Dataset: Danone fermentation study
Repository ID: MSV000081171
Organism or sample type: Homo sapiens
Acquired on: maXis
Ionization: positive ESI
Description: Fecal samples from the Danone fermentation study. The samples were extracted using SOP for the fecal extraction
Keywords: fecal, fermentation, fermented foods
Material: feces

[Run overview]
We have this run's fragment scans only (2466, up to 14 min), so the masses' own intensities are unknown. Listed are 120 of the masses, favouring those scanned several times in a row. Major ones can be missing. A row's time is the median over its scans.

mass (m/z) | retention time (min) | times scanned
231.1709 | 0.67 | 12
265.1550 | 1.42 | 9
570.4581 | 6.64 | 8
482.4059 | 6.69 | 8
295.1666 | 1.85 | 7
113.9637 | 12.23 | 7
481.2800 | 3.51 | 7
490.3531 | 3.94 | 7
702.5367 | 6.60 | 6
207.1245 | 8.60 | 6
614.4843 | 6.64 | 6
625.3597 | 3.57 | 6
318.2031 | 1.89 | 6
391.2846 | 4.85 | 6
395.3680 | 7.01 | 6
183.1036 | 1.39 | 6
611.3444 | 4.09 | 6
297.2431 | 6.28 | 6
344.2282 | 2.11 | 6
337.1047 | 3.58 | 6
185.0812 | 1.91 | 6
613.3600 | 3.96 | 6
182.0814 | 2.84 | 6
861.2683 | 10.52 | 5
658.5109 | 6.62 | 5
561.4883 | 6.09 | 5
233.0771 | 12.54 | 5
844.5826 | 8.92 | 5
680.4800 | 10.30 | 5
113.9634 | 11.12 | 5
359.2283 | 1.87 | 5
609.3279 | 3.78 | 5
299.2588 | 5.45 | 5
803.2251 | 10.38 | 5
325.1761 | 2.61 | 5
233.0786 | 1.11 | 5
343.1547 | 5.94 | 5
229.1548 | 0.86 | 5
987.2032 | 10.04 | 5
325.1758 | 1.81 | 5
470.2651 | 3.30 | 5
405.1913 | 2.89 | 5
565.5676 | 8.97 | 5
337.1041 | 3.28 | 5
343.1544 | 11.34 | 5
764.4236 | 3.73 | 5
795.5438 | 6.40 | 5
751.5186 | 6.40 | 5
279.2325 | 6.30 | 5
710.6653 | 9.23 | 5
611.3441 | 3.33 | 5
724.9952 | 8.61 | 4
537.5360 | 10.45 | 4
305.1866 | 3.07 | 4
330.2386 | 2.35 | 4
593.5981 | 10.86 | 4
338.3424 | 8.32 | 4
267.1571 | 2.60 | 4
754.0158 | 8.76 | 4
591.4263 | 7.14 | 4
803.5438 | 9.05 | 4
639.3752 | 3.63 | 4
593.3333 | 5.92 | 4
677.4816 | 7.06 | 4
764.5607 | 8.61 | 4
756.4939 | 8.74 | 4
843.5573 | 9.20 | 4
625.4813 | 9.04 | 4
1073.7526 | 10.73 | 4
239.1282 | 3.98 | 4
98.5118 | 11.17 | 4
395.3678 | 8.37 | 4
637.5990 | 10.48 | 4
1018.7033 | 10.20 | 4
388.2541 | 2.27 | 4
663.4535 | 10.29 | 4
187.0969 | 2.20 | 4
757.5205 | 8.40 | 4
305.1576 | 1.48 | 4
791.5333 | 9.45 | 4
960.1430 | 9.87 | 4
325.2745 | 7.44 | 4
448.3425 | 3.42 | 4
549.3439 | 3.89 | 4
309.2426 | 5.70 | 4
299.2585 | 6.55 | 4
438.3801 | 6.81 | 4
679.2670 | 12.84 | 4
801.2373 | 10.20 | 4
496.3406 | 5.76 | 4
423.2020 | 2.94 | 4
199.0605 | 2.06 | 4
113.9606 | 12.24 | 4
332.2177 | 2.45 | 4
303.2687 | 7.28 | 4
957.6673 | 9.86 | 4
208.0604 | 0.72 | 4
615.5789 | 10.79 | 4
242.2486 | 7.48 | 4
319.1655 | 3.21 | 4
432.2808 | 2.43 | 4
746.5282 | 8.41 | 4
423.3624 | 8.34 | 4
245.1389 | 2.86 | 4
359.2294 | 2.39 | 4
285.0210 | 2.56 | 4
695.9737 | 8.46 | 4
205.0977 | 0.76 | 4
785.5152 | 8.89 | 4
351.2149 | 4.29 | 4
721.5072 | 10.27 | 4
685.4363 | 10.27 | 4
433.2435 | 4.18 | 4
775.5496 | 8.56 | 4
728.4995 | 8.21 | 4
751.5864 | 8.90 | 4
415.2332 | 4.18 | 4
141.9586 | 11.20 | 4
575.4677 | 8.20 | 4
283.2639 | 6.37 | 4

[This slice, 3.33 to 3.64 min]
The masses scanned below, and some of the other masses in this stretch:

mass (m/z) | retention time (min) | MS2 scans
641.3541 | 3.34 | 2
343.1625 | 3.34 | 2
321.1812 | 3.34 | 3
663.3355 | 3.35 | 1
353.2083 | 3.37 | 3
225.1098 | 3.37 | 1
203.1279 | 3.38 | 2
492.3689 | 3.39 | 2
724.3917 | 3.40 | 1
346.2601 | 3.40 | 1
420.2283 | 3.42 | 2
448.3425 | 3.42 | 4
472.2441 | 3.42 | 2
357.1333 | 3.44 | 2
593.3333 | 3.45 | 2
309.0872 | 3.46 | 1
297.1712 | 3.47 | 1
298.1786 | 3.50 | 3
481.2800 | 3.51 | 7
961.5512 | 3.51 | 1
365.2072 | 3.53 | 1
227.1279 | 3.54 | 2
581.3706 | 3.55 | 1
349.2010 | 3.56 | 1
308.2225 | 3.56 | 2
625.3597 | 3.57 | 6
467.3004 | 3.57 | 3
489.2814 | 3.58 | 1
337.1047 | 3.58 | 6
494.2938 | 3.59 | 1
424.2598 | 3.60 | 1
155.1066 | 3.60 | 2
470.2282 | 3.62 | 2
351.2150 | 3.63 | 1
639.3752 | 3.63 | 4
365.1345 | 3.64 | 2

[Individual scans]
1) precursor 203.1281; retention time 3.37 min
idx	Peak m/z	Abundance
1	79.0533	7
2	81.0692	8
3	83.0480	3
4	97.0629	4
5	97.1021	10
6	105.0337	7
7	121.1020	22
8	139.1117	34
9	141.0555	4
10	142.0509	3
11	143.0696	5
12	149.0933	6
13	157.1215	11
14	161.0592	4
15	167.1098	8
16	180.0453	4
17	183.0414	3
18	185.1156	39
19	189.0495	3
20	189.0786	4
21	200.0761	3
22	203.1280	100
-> Ion C10H19O4+, likely [M+H]+ of C10H18O4; structure open.
Peak formulas, by exact mass:
- 203.1280 precursor
- 157.1215 C9H17O2+
- 143.0696 C7H11O3+
- 141.0555 C7H9O3+
- 139.1117 C9H15O+
- 121.1020 C9H13+
- 105.0337 C7H5O+
- 81.0692 C6H9+
- 79.0533 C6H7+
Ranked candidates for C10H18O4 [M+H]+:
- Sebacic acid, O=C(O)CCCCCCCCC(=O)O (0.35)
- CC1C(O)OCC2C1CC(O)C2(C)O (0.03)
- none of these (0.62)

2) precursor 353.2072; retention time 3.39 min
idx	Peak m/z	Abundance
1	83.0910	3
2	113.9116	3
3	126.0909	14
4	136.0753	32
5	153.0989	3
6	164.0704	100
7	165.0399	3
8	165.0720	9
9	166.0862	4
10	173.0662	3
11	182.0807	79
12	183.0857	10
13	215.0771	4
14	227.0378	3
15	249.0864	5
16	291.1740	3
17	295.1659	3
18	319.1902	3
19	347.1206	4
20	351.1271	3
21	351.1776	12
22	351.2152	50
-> Ion formula probably C18H29N2O5+. This scan alone may not settle the call.
Peak formulas, by exact mass:
- 182.0807 C9H12NO3+
- 164.0704 C9H10NO2+
- 136.0753 C8H10NO+
- 126.0909 C7H12NO+
Ranked candidates for C18H28N2O5 [M+H]+:
- CC(C)(C)OC(=O)NC(C=CC(=O)OC1CCC1)CC1CCNC1=O (0.11)
- none of these (0.89)

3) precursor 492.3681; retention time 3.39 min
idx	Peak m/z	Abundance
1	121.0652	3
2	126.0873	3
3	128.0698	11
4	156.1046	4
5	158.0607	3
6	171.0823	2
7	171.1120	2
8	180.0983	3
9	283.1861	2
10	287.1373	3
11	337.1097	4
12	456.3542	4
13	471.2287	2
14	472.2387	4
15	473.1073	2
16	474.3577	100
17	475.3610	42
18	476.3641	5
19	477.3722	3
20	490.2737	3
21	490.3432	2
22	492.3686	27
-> Ion formula probably C29H50NO5+. This scan alone may not settle the call.
Peak formulas, by exact mass:
- 492.3686 precursor
- 474.3577 C29H48NO4+
- 128.0698 C6H10NO2+

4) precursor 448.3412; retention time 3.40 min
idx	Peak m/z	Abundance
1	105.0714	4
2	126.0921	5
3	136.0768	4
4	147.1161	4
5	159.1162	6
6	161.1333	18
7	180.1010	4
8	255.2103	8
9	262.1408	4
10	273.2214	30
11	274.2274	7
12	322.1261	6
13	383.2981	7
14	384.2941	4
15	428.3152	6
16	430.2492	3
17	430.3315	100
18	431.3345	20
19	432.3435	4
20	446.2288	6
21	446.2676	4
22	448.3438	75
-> Ion formula C27H46NO4+; adduct and structure open. This scan alone may not settle the call.
Peak formulas, by exact mass:
- 448.3438 precursor
- 430.3315 C27H44NO3+
- 273.2214 C19H29O+
- 255.2103 C19H27+
- 161.1333 C12H17+
- 159.1162 C12H15+
- 126.0921 C7H12NO+

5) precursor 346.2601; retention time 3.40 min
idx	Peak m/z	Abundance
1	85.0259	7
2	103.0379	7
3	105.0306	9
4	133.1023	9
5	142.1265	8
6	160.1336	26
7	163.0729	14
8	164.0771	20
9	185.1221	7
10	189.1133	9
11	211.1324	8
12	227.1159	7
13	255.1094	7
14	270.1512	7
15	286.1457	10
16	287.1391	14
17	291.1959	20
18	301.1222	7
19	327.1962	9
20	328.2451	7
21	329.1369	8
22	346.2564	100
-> By mass alone: 160.1336 C8H18NO2+.

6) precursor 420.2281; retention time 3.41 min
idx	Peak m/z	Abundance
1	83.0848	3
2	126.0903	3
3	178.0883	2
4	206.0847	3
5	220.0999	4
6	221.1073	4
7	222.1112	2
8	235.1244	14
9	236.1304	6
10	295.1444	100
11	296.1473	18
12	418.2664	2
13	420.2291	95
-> Ion formula probably C25H30N3O3+.
Peak formulas, by exact mass:
- 420.2291 precursor
- 295.1444 C18H19N2O2+

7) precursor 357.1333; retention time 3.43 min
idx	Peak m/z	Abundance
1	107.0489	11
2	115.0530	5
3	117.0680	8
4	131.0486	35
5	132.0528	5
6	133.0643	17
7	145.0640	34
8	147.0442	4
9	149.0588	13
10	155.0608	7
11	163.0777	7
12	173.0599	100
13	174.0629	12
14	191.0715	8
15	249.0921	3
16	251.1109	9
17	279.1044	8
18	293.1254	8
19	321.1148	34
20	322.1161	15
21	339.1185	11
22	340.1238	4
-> Ion C20H21O6+, likely [M+H]+ of C20H20O6; structure open. This scan alone may not settle the call.
Peak formulas, by exact mass:
- 173.0599 C11H9O2+
- 149.0588 C9H9O2+
- 145.0640 C10H9O+
- 133.0643 C9H9O+
- 131.0486 C9H7O+
- 107.0489 C7H7O+

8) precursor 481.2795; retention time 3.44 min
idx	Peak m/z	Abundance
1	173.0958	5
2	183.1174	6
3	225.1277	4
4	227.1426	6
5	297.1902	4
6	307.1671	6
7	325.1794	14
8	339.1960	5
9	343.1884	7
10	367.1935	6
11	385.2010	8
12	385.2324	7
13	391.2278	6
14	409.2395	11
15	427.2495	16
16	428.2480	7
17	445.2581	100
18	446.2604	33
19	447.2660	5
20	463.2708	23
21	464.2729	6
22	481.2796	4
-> Ion formula probably C26H41O8+.
Peak formulas, by exact mass:
- 481.2796 precursor
- 463.2708 C26H39O7+
- 445.2581 C26H37O6+
- 427.2495 C26H35O5+
- 391.2278 C26H31O3+
- 385.2010 C23H29O5+
- 297.1902 C13H29O7+
- 227.1426 C16H19O+
- 225.1277 C16H17O+
- 183.1174 C14H15+
- 173.0958 C12H13O+

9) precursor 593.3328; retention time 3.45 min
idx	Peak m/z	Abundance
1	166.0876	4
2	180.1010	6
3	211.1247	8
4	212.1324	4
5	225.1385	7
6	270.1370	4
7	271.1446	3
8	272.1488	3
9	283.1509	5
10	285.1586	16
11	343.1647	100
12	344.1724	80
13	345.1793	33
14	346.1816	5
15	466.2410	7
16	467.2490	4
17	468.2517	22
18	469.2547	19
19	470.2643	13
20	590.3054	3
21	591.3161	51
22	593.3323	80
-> Ion C33H45N4O6+, likely [M+H]+ of C33H44N4O6; structure open. Class: Tetrapyrroles and derivatives.
Peak formulas, by exact mass:
- 593.3323 precursor
- 470.2643 C26H36N3O5+
- 469.2547 C26H35N3O5+•
- 468.2517 C31H34NO3+
- 345.1793 C19H25N2O4+
- 344.1724 C19H24N2O4+•
- 343.1647 C19H23N2O4+
- 285.1586 C17H21N2O2+
- 225.1385 C15H17N2+
- 180.1010 C10H14NO2+
Ranked candidates for C33H44N4O6 [M+H]+:
- CCC1=C(C)C(=O)NC1CC1=NC(=Cc2[nH]c(CC3NC(=O)C(CC)C3C)c(C)c2CCC(=O)O)C(CCC(=O)O)=C1C (in silico) (0.12)
- CCC=C(C)C(Cc1[nH]c(C=C2N=C(CC3NC(=O)C(C)=C3CC)C(C)=C2CCC(=O)O)c(CCC(=O)O)c1C)NC=O (0.04)
- none of these (0.84)

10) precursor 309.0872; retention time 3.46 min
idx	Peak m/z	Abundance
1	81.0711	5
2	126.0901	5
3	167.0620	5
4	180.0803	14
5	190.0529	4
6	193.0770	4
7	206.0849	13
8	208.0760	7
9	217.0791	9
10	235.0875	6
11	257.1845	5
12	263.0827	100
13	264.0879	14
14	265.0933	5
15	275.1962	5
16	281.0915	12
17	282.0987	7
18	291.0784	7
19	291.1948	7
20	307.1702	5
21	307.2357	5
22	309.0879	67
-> Ion C17H13N2O4+, likely [M+H]+ of C17H12N2O4; structure open.

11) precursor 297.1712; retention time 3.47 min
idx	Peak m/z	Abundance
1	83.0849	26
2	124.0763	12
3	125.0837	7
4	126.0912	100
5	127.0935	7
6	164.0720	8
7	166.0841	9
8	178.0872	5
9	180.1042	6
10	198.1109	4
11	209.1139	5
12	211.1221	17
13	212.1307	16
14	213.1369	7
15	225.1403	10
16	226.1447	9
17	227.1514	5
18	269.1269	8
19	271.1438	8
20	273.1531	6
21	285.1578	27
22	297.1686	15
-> By mass alone: 126.0912 C7H12NO+, 124.0763 C7H10NO+, 83.0849 C6H11+. Ranked ion formulas (unconfirmed): C17H21N4O+, score 0.44.

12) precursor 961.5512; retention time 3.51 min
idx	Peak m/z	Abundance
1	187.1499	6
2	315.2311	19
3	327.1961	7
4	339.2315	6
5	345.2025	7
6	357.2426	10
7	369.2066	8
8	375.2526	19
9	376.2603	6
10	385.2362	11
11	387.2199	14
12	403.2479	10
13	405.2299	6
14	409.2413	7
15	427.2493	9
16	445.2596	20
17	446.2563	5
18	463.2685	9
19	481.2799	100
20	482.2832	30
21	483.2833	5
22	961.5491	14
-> Ion formula probably C52H81O16+.
Peak formulas, by exact mass:
- 961.5491 precursor
- 481.2799 C26H41O8+
- 463.2685 C26H39O7+
- 445.2596 C26H37O6+
- 427.2493 C26H35O5+
- 409.2413 C19H37O9+
- 403.2479 C24H35O5+
- 385.2362 C24H33O4+
- 375.2526 C23H35O4+
- 369.2066 C23H29O4+
- 357.2426 C23H33O3+
- 339.2315 C23H31O2+
- 327.1961 C21H27O3+
- 315.2311 C21H31O2+

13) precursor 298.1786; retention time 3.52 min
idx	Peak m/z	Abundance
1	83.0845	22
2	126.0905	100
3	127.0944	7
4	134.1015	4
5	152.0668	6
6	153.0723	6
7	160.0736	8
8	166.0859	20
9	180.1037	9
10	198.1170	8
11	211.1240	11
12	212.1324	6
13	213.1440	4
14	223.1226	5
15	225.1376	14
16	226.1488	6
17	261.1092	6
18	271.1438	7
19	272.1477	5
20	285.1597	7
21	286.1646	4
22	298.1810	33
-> Ion formula probably C17H25NNaO2+. This scan alone may not settle the call.
Peak formulas, by exact mass:
- 298.1810 precursor
- 166.0859 C9H12NO2+
- 160.0736 C8H11NNaO+
- 126.0905 C7H12NO+
- 83.0845 C6H11+
Ranked candidates for C17H25NO2 [M+Na]+:
- Menthyl anthranilate, CC1CCC(C(C)C)C(OC(=O)c2ccccc2N)C1 (0.13)
- none of these (0.87)

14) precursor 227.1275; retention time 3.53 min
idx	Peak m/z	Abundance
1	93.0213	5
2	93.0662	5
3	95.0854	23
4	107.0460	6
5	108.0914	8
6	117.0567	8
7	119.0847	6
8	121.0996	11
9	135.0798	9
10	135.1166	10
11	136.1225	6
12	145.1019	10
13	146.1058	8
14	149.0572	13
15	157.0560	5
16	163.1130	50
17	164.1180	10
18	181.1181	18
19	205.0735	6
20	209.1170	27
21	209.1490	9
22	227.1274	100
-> Ion formula probably C12H19O4+.

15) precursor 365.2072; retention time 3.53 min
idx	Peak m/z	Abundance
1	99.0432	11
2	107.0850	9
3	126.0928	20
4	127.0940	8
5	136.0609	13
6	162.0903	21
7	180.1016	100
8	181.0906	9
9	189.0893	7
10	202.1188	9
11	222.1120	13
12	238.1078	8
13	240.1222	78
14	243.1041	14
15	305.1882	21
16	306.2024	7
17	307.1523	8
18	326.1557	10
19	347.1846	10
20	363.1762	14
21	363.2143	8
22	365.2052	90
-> Ion formula probably C19H29N2O5+.
Peak formulas, by exact mass:
- 365.2052 precursor
- 240.1222 C12H18NO4+
- 238.1078 C12H16NO4+
- 222.1120 C12H16NO3+
- 180.1016 C10H14NO2+
- 162.0903 C10H12NO+
- 136.0609 C4H10NO4+
- 107.0850 C8H11+
- 99.0432 C5H7O2+

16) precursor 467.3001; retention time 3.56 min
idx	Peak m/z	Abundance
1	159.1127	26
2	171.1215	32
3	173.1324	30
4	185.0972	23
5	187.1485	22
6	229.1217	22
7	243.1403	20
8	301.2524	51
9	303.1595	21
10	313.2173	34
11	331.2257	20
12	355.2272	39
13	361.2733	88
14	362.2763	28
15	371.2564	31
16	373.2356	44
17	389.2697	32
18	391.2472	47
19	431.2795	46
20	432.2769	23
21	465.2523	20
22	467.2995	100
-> Ion formula C26H43O7+; adduct and structure open.
Peak formulas, by exact mass:
- 467.2995 precursor
- 431.2795 C26H39O5+
- 391.2472 C23H35O5+
- 389.2697 C24H37O4+
- 373.2356 C23H33O4+
- 371.2564 C24H35O3+
- 361.2733 C23H37O3+
- 355.2272 C23H31O3+
- 331.2257 C21H31O3+
- 301.2524 C21H33O+
- 229.1217 C15H17O2+
- 187.1485 C14H19+
- 173.1324 C13H17+

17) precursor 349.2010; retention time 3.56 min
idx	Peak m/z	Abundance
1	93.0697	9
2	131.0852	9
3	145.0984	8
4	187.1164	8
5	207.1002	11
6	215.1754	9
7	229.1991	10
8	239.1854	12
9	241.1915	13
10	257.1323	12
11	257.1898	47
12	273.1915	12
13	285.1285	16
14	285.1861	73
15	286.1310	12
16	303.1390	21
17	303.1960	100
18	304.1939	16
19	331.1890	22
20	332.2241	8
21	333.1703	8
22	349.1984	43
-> Ion C20H29O5+, likely [M+H]+ of C20H28O5; structure open.
Peak formulas, by exact mass:
- 333.1703 C19H25O5+
- 331.1890 C20H27O4+
- 303.1960 C19H27O3+
- 285.1861 C19H25O2+
- 257.1898 C18H25O+
- 131.0852 C10H11+
- 93.0697 C7H9+

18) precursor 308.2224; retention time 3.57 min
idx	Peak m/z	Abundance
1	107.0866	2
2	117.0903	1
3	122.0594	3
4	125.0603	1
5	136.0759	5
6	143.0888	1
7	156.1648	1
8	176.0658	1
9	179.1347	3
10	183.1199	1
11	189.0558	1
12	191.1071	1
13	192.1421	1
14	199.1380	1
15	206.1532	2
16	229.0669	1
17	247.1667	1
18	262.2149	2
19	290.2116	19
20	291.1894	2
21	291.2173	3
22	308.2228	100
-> Ion C18H30NO3+, likely [M+H]+ of C18H29NO3; structure open. This scan alone may not settle the call.
Peak formulas, by exact mass:
- 308.2228 precursor
- 290.2116 C18H28NO2+
- 206.1532 C13H20NO+
- 191.1071 C12H15O2+
- 136.0759 C8H10NO+
- 125.0603 C7H9O2+
- 122.0594 C7H8NO+
- 117.0903 C6H13O2+
Ranked candidates for C18H29NO3 [M+H]+:
- O=C(O)CC1(CN2CC3(CCCCC3)CC2=O)CCCCC1 (0.34)
- none of these (0.66)

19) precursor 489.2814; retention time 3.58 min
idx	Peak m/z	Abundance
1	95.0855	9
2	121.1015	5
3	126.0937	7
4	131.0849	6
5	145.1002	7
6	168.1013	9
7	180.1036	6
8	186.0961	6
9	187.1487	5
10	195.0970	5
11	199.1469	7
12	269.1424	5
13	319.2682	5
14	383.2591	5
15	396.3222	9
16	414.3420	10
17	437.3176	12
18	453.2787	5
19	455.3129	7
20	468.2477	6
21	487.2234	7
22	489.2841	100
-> Ion formula probably C26H42NaO7+. This ion alone may not settle the call.

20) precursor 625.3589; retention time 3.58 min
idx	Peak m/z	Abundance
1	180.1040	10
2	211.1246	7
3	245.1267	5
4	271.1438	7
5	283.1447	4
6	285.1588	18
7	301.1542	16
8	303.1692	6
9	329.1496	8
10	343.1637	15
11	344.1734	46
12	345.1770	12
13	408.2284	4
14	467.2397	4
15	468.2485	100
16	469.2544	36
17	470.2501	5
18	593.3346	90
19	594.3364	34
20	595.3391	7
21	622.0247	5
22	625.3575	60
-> Ion C34H49N4O7+, likely [M+H]+ of C34H48N4O7; structure open.
Peak formulas, by exact mass:
- 625.3575 precursor
- 593.3346 C33H45N4O6+
- 468.2485 C26H34N3O5+
- 408.2284 C24H30N3O3+
- 344.1734 C19H24N2O4+•
- 343.1637 C19H23N2O4+
- 329.1496 C18H21N2O4+
- 303.1692 C17H23N2O3+
- 301.1542 C17H21N2O3+
- 285.1588 C17H21N2O2+
- 283.1447 C17H19N2O2+
- 271.1438 C16H19N2O2+

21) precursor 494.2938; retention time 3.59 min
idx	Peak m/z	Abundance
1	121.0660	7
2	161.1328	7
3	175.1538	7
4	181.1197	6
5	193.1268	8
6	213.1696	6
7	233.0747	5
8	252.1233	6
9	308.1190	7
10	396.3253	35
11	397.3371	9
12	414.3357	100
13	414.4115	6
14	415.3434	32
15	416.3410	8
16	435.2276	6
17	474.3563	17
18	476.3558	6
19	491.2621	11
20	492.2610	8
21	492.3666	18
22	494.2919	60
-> Ion formula probably C27H44NO5S+.
Peak formulas, by exact mass:
- 494.2919 precursor
- 414.3357 C27H44NO2+
- 396.3253 C27H42NO+
- 252.1233 C13H18NO4+
- 161.1328 C12H17+

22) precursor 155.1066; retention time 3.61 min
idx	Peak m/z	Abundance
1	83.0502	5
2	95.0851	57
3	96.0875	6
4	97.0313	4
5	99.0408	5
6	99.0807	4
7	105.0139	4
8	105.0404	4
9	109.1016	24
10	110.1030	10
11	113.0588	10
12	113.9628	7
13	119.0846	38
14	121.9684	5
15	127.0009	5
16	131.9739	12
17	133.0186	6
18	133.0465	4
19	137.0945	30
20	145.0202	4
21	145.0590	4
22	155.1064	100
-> Ion C9H15O2+, likely [M+H]+ of C9H14O2; structure open. This scan alone may not settle the call.
Peak formulas, by exact mass:
- 155.1064 precursor
- 119.0846 C9H11+
- 113.0588 C6H9O2+
- 109.1016 C8H13+
- 99.0807 C6H11O+
- 95.0851 C7H11+
Ranked candidates for C9H14O2 [M+H]+:
- 5-pent-1-enyloxolan-2-one, CCCC=CC1CCC(=O)O1 (0.13)
- 5-(3-methylbut-1-enyl)oxolan-2-one, CC(C)C=CC1CCC(=O)O1 (0.04)
- none of these (0.83)

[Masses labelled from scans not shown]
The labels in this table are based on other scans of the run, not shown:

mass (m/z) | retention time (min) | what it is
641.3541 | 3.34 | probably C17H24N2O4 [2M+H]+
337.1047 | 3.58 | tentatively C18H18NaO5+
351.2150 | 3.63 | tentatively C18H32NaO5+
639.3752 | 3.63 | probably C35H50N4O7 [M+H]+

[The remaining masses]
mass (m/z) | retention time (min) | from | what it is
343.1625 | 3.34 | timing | probably [M+Na]+ of the molecule that gives 641.3541 (C17H24N2O4)
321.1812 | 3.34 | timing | probably [M+H]+ of the molecule that gives 641.3541 (C17H24N2O4)
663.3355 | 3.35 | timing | probably [2M+Na]+ of the molecule that gives 641.3541 (C17H24N2O4)
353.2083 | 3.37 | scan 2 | tentatively C18H29N2O5+
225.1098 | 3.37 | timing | probably [M+Na]+ of the molecule that gives 203.1279 (C10H18O4)
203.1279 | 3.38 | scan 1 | probably C10H18O4 [M+H]+
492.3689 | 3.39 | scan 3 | tentatively C29H50NO5+
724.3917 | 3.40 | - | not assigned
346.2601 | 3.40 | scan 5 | not assigned
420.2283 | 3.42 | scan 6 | tentatively C25H30N3O3+
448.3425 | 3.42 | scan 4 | probably C27H46NO4+
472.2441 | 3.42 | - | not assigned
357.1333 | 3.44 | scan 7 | probably C20H20O6 [M+H]+
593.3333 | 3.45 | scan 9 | probably C33H44N4O6 [M+H]+
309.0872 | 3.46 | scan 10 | probably C17H12N2O4 [M+H]+
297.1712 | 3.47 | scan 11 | not assigned
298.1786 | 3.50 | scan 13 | tentatively C17H25NNaO2+
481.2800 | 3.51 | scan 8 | tentatively C26H41O8+
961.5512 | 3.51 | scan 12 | tentatively C52H81O16+
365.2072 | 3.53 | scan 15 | tentatively C19H29N2O5+
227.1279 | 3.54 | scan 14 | tentatively C12H19O4+
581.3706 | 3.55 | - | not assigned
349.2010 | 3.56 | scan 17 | probably C20H28O5 [M+H]+
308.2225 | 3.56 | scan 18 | probably C18H29NO3 [M+H]+
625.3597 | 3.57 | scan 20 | probably C34H48N4O7 [M+H]+
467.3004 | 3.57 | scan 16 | C26H43O7+
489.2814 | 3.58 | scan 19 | tentatively C26H42NaO7+
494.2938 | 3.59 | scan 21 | tentatively C27H44NO5S+
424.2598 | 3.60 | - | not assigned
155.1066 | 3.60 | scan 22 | probably C9H14O2 [M+H]+
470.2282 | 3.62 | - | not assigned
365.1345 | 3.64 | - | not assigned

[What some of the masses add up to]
- At 3.34 min, 4 masses probably come from one molecule, C17H24N2O4: 641.3541 [2M+H]+, 321.1812 [M+H]+, 343.1625 [M+Na]+ and 663.3355 [2M+Na]+.
- At 3.38 min, 2 masses probably come from one molecule, C10H18O4: 203.1279 [M+H]+ and 225.1098 [M+Na]+.